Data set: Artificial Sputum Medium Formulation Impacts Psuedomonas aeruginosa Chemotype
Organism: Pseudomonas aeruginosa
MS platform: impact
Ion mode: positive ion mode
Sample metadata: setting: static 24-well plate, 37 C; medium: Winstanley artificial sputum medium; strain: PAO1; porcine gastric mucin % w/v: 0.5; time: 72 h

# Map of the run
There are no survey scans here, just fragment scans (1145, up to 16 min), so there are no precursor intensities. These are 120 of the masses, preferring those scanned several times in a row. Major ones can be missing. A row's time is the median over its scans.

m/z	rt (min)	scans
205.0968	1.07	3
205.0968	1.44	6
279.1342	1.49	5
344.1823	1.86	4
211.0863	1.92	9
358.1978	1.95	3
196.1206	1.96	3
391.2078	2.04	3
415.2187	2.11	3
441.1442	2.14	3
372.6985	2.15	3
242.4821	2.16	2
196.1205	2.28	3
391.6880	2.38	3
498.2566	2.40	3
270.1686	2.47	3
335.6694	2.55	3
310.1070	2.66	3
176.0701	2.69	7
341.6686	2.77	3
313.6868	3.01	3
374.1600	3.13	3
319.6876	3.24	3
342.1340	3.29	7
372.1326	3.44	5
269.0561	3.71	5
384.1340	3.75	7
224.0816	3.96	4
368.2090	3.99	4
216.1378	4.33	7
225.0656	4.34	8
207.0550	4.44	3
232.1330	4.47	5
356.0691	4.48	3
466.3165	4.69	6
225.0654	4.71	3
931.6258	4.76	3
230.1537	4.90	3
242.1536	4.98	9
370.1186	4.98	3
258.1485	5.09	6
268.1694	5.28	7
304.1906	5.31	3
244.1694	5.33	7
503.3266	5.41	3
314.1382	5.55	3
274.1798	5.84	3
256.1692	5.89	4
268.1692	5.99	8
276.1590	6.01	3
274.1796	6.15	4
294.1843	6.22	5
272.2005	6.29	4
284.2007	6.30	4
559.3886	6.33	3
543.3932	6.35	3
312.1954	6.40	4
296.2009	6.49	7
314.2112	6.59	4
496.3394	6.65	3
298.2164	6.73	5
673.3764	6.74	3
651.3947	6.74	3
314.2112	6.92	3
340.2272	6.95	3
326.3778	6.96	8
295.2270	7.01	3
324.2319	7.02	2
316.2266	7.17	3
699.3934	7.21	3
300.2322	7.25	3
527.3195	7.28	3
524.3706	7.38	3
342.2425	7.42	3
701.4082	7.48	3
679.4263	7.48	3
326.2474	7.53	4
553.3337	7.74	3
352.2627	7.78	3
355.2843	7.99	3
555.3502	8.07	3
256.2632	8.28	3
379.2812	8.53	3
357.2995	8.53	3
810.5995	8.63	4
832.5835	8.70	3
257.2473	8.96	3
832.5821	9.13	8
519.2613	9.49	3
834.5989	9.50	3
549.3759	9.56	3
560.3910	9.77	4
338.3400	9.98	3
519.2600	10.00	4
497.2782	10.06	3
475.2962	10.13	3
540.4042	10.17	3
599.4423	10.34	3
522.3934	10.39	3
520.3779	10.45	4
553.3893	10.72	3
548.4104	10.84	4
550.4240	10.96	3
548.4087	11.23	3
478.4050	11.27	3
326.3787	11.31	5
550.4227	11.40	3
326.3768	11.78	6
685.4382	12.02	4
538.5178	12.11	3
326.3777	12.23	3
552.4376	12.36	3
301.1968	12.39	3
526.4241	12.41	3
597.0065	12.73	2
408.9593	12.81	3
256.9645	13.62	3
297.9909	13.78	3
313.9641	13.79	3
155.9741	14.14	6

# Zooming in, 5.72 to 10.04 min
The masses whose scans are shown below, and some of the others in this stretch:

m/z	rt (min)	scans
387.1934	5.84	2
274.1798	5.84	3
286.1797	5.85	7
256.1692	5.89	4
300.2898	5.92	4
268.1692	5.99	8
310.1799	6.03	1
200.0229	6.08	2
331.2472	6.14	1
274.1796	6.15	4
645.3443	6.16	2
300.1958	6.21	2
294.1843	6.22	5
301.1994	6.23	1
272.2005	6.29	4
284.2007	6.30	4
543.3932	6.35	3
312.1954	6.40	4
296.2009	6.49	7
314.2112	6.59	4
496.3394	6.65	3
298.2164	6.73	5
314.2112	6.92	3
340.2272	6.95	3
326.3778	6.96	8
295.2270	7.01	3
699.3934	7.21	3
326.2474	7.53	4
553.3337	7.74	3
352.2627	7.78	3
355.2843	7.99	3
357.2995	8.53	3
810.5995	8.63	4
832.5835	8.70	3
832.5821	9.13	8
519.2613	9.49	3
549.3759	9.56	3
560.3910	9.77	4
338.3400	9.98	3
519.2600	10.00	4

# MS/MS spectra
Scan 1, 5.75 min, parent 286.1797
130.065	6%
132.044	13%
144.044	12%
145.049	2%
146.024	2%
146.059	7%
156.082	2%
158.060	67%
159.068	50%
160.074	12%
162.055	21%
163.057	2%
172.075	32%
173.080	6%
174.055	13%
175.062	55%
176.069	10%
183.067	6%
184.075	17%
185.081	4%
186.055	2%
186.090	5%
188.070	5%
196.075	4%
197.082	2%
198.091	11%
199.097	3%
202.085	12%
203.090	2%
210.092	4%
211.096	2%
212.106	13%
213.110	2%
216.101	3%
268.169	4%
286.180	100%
Ion formula C18H24NO2+; adduct and structure open. Likely class: Quinolines and derivatives.
Annotated peaks:
- 286.180 C18H24NO2+ precursor
- 268.169 C18H22NO+ (loss of H2O)
- 212.106 C14H14NO+ (loss of C4H10O)
- 202.085 C12H12NO2+ (loss of C6H12)
- 198.091 C13H12NO+ (loss of C5H12O)
- 188.070 C11H10NO2+ (loss of C7H14)
- 186.090 C12H12NO+ (loss of C6H12O)
- 184.075 C12H10NO+ (loss of C6H14O)
- 175.062 C10H9NO2+•
- 174.055 C10H8NO2+ (loss of C8H16)
- 172.075 C11H10NO+ (loss of C7H14O)
- 162.055 C9H8NO2+ (loss of C9H16)
- 159.068 C10H9NO+•
- 158.060 C10H8NO+ (loss of C8H16O)
- 146.059 C9H8NO+ (loss of C9H16O)
- 144.044 C9H6NO+ (loss of C9H18O)
- 132.044 C8H6NO+ (loss of C10H18O)
- 130.065 C9H8N+ (loss of C9H16O2)

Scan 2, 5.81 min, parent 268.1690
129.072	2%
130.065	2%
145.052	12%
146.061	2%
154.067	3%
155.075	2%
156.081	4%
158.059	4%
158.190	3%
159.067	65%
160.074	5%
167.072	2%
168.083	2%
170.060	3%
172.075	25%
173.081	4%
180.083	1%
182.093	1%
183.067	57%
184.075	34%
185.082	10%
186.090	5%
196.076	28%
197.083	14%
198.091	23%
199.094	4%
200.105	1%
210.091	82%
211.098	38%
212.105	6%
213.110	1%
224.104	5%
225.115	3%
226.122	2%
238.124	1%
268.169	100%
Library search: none. Tentative formulas, best first: C18H22NO+, score 0.93. If right, neutral C18H21NO, [M+H]+. Assuming C18H22NO+: assigned ions: 210.091 C14H12NO+, 198.091 C13H12NO+, 196.076 C13H10NO+, 186.090 C12H12NO+, 172.075 C11H10NO+, 158.059 C10H8NO+, 156.081 C11H10N+.

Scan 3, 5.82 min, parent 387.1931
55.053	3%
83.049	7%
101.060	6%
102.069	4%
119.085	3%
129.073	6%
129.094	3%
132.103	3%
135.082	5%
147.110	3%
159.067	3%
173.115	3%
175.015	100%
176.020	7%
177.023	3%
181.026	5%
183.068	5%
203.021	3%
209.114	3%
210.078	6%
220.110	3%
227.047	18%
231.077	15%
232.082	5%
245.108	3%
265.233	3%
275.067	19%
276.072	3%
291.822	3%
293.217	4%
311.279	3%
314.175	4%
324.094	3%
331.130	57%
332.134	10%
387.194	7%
Best ion formula, uncertain: C19H32O6P+.
Annotated peaks:
- 387.194 C19H32O6P+ precursor
- 331.130 C15H24O6P+ (loss of C4H8)
- 275.067 C11H16O6P+ (loss of C8H16)
- 231.077 C10H16O4P+ (loss of C9H16O2)
- 227.047 C10H12O4P+ (loss of C9H20O2)
- 181.026 C5H10O5P+
- 175.015 C6H8O4P+
- 101.060 C5H9O2+
- 83.049 C5H7O+
Possible structures for C19H31O6P [M+H]+ (probability):
- 0.18 CC(C)(C)c1ccc(OP2(=O)OCC(CO)(CO)CO2)c(C(C)(C)C)c1 (in silico)
- 0.82 none of these

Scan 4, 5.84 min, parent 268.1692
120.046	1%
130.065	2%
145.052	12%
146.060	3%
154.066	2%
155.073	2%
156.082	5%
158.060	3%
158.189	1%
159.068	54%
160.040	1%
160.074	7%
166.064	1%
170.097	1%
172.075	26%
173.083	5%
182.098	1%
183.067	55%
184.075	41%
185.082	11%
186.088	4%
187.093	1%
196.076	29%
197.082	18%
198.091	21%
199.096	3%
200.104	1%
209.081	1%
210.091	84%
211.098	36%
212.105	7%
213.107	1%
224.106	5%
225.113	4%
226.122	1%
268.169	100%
Formula C18H21NO ([M+H]+), rings plus double bonds: 9. No structure assigned.
Annotated peaks:
- 268.169 C18H22NO+ precursor
- 224.106 C15H14NO+ (loss of C3H8)
- 211.098 C14H13NO+•
- 210.091 C14H12NO+ (loss of C4H10)
- 198.091 C13H12NO+ (loss of C5H10)
- 196.076 C13H10NO+ (loss of C5H12)
- 185.082 C12H11NO+•
- 184.075 C12H10NO+ (loss of C6H12)
- 183.067 C12H9NO+•
- 172.075 C11H10NO+ (loss of C7H12)
- 159.068 C10H9NO+•
- 158.060 C10H8NO+ (loss of C8H14)
- 145.052 C9H7NO+•

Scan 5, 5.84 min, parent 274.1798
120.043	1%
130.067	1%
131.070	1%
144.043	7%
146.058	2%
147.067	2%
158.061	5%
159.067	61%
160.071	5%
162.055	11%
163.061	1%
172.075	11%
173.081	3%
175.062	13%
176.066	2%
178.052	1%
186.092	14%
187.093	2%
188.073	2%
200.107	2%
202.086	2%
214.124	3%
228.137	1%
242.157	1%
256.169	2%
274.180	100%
C17H24NO2+; most likely C17H23NO2 as [M+H]+. No structure assigned. Likely class: Quinolines and derivatives.
Annotated peaks:
- 274.180 C17H24NO2+ precursor
- 175.062 C10H9NO2+•
- 172.075 C11H10NO+ (loss of C6H14O)
- 162.055 C9H8NO2+ (loss of C8H16)
- 159.067 C10H9NO+•
Possible structures for C17H23NO2 [M+H]+ (probability):
- 0.48 2-n-octyl-4-hydroxyquinoline N-oxide, CCCCCCCCc1cc(O)c2ccccc2[n+]1[O-]
- 0.05 2-heptyl-1-methoxy-4(1H)-quinolinone, CCCCCCCc1cc(=O)c2ccccc2n1OC
- 0.47 none of these

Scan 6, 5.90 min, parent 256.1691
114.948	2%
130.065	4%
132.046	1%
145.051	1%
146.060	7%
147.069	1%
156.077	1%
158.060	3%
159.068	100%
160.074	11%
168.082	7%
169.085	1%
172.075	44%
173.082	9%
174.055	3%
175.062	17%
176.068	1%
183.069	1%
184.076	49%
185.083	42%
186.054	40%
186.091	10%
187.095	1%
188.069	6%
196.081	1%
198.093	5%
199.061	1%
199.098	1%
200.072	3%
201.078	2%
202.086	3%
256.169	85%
Appears at about the same time as scan 5, and together they fit one molecule, C17H23NO2, as [M+H]+ there and [M+H-H2O]+ here. Going by this scan only: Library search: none. Tentative formulas, best first: C17H22NO+, score 0.93. If right, neutral C17H21NO, [M+H]+. Assuming C17H22NO+: assigned product ions: 186.091 C12H12NO+, 184.076 C12H10NO+, 172.075 C11H10NO+, 160.074 C10H10NO+, 146.060 C9H8NO+.

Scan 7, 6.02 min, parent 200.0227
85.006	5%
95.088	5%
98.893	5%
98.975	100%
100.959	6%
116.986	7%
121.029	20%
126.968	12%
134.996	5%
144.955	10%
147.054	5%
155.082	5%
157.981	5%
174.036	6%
Reads as inorganic or metal-containing ion.

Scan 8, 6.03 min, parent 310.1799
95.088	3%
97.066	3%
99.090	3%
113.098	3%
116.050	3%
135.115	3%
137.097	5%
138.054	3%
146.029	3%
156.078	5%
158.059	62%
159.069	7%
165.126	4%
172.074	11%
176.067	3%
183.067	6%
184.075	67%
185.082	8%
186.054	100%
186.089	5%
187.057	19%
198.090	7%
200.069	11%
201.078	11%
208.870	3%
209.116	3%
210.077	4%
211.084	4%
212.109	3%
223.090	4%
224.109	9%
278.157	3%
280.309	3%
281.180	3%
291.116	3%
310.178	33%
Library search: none. Tentative formulas, best first: C20H24NO2+, score 0.91. Assuming C20H24NO2+: fragment formulas: 186.054 C11H8NO2+, 184.075 C12H10NO+, 158.059 C10H8NO+, 137.097 C9H13O+.

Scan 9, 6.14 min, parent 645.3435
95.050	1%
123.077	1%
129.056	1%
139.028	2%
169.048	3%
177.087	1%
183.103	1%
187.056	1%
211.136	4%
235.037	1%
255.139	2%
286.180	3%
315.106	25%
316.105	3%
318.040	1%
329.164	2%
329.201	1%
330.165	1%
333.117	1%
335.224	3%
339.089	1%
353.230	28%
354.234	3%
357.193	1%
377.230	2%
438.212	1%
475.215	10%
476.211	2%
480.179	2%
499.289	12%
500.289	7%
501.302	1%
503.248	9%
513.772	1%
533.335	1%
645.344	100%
C30H54NaO13+; most likely C30H54O13 as [M+Na]+. No structure assigned.
Annotated peaks:
- 645.344 C30H54NaO13+ precursor
- 503.248 C24H39O11+
- 501.302 C24H46NaO9+ (loss of C6H8O4)
- 377.230 C20H34NaO5+
- 333.117 C14H21O9+
- 187.056 C6H12NaO5+
- 169.048 C6H10NaO4+
Possible structures for C30H54O13 [M+Na]+ (probability):
- 0.39 CCCCCCCC(CC(=O)O)OC(=O)CC(CCCCC)OC1OC(C)C(O)C(O)C1OC1OC(C)C(O)C(O)C1O
- 0.05 CCCCCCCC(CC(=O)OC(CCCCC)CC(=O)O)OC1OC(C)C(O)C(O)C1OC1OC(C)C(O)C(O)C1O
- 0.56 none of these

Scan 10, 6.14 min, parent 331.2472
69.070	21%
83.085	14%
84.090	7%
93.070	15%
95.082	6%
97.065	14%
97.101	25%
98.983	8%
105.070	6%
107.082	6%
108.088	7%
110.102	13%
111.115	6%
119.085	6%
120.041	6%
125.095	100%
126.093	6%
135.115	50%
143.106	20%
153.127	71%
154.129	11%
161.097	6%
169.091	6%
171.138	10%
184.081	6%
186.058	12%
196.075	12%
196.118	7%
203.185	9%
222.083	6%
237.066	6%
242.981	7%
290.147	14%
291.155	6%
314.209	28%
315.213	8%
Best ion formula, uncertain: C18H35O5+.
Annotated peaks:
- 171.138 C10H19O2+ (loss of C8H16O3)
- 153.127 C10H17O+ (loss of C8H18O4)
- 143.106 C8H15O2+ (loss of C10H20O3)
- 125.095 C8H13O+
- 119.085 C9H11+
- 105.070 C8H9+
- 97.101 C7H13+
- 97.065 C6H9O+
- 93.070 C7H9+
- 83.085 C6H11+
- 69.070 C5H9+

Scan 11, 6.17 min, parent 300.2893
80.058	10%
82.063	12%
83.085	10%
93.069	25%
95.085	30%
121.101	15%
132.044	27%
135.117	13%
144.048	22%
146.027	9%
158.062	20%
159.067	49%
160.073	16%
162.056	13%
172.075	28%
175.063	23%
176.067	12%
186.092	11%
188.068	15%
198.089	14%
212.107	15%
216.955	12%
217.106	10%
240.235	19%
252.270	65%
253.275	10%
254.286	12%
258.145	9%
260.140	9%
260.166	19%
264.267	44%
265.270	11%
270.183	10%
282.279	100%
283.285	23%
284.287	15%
Tentatively the lipid SPB 18:1;O2 (C18H37NO2, [M+H]+).

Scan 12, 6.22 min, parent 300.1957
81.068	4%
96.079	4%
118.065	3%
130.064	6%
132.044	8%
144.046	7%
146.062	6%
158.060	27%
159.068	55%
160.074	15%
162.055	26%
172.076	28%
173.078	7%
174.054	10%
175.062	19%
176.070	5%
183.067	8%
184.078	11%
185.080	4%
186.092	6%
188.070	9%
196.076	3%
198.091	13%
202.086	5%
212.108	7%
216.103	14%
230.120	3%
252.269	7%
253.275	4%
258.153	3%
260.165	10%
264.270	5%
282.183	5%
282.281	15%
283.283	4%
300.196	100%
C19H26NO2+; most likely C19H25NO2 as [M+H]+. No structure assigned. This scan alone may not settle the call.
Annotated peaks:
- 300.196 C19H26NO2+ precursor
- 282.183 C19H24NO+ (loss of H2O)
- 202.086 C12H12NO2+ (loss of C7H14)
- 198.091 C13H12NO+ (loss of C6H14O)
- 188.070 C11H10NO2+ (loss of C8H16)
- 186.092 C12H12NO+ (loss of C7H14O)
- 183.067 C12H9NO+•
- 176.070 C10H10NO2+ (loss of C9H16)
- 175.062 C10H9NO2+•
- 174.054 C10H8NO2+ (loss of C9H18)
- 172.076 C11H10NO+ (loss of C8H16O)
- 162.055 C9H8NO2+ (loss of C10H18)
- 159.068 C10H9NO+•
- 158.060 C10H8NO+ (loss of C9H18O)
- 132.044 C8H6NO+ (loss of C11H20O)
- 118.065 C8H8N+ (loss of C11H18O2)
Possible structures for C19H25NO2 [M+H]+ (probability):
- 0.20 1-hydroxy-3-methyl-2-[(E)-non-2-enyl]quinolin-4-one, CCCCCCC=CCc1c(C)c(=O)c2ccccc2n1O
- 0.04 3-methyl-2-[(E)-non-2-enyl]-1-oxido-1H-quinolin-1-ium-4-one, CCCCCCC=CCC1=C(C)C(=O)c2ccccc2[NH+]1[O-]
- 0.76 none of these

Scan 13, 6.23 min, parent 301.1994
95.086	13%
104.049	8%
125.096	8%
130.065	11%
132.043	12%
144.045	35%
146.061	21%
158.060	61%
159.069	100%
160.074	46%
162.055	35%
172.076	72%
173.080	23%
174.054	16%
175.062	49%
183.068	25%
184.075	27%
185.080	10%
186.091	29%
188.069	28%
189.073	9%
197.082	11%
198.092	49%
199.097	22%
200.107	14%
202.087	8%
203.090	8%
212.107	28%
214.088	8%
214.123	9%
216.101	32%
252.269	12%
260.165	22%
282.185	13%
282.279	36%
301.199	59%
Best ion formula, uncertain: C19H26NO2+. What was isolated is the M+1 isotope of that ion.

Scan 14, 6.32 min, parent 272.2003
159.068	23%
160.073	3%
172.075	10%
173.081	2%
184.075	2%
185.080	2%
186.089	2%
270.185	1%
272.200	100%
[M+H]+ of C18H25NO; probably 2-Nonylquinolin-4(1h)-One, CCCCCCCCCc1cc(=O)c2ccccc2[nH]1 or a near isomer. Likely class: Quinolines and derivatives.
Annotated peaks:
- 272.200 C18H26NO+ precursor
- 172.075 C11H10NO+ (loss of C7H16)
- 159.068 C10H9NO+•
Possible structures for C18H25NO [M+H]+ (probability):
- 0.33 2-Nonylquinolin-4(1h)-One, CCCCCCCCCc1cc(=O)c2ccccc2[nH]1
- 0.04 3-methyl-2-octyl-1H-quinolin-4-one, CCCCCCCCc1[nH]c2ccccc2c(=O)c1C
- 0.63 none of these

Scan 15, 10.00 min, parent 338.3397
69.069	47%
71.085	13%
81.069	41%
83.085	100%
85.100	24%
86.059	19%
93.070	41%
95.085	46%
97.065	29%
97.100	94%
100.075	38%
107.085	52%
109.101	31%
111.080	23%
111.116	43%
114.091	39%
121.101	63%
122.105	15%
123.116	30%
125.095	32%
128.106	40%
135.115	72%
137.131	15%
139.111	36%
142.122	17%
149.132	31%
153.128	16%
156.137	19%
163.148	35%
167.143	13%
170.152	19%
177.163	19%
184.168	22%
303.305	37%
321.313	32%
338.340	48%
C22H44NO+; most likely C22H43NO as [M+H]+. No structure assigned. Likely class: Fatty Acyls.
Annotated peaks:
- 338.340 C22H44NO+ precursor
- 321.313 C22H41O+ (loss of NH3)
- 303.305 C22H39+ (loss of H2O + NH3)
- 184.168 C11H22NO+ (loss of C11H22)
- 177.163 C13H21+
- 167.143 C11H19O+ (loss of C11H25N)
- 163.148 C12H19+
- 156.137 C9H18NO+ (loss of C13H26)
- 153.128 C10H17O+ (loss of C12H27N)
- 149.132 C11H17+
- 142.122 C8H16NO+ (loss of C14H28)
- 139.111 C9H15O+ (loss of C13H29N)
- 128.106 C7H14NO+
- 125.095 C8H13O+
- 123.116 C9H15+
- 121.101 C9H13+
- 114.091 C6H12NO+
- 111.116 C8H15+
- 111.080 C7H11O+
- 109.101 C8H13+
- 107.085 C8H11+
- 100.075 C5H10NO+
- 97.100 C7H13+
- 97.065 C6H9O+
- 95.085 C7H11+
- 93.070 C7H9+
- 86.059 C4H8NO+
- 83.085 C6H11+
- 81.069 C6H9+
- 71.085 C5H11+
- 69.069 C5H9+

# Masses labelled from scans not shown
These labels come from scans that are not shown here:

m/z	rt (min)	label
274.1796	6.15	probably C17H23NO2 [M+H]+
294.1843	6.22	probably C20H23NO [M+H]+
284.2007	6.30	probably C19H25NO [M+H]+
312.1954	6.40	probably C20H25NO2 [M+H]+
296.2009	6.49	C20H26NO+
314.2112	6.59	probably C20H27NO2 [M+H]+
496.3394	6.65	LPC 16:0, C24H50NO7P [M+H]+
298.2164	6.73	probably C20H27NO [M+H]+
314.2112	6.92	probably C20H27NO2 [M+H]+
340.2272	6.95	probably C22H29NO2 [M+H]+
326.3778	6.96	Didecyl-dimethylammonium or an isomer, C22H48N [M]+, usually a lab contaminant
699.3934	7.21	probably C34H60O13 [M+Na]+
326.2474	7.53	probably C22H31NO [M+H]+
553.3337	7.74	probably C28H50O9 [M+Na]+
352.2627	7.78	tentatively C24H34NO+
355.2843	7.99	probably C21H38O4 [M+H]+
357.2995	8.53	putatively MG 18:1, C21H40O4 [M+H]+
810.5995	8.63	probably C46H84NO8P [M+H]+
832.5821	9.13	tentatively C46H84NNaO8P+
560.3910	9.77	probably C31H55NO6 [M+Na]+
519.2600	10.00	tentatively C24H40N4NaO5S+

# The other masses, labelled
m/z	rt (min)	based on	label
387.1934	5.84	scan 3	tentatively C19H32O6P+
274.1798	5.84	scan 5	probably C17H23NO2 [M+H]+
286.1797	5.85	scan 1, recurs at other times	C18H24NO2+ (perhaps background, or a peak's tail)
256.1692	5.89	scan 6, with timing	probably [M+H-H2O]+ of the molecule that gives 274.1798 (C17H23NO2)
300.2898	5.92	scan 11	tentatively SPB 18:1;O2, C18H37NO2 [M+H]+
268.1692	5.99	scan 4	probably C18H21NO [M+H]+
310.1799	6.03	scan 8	unlabelled
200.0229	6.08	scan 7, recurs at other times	probably an inorganic or metal-containing ion (perhaps background, or a peak's tail)
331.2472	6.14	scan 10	tentatively C18H35O5+
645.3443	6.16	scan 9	probably C30H54O13 [M+Na]+
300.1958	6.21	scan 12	probably C19H25NO2 [M+H]+
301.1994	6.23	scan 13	perhaps an isotope peak of C19H26NO2+
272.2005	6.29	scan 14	likely 2-Nonylquinolin-4(1h)-One or an isomer, C18H25NO [M+H]+
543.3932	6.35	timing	probably [2M+H]+ of the molecule that gives 272.2005 (likely 2-Nonylquinolin-4(1h)-One or an isomer)
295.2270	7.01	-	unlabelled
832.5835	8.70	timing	probably [M+Na]+ of the molecule that gives 810.5995 (C46H84NO8P)
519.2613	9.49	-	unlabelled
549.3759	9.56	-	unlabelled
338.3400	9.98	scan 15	probably C22H43NO [M+H]+

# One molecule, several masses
- At 5.84 min, 2 masses probably come from one molecule, C17H23NO2: 274.1798 [M+H]+ and 256.1692 [M+H-H2O]+.
- At 6.29 min, 2 masses probably come from one molecule, likely 2-Nonylquinolin-4(1h)-One or an isomer (C18H25NO): 272.2005 [M+H]+ and 543.3932 [2M+H]+.
- At 8.63 min, 2 masses probably come from one molecule, C46H84NO8P: 810.5995 [M+H]+ and 832.5835 [M+Na]+.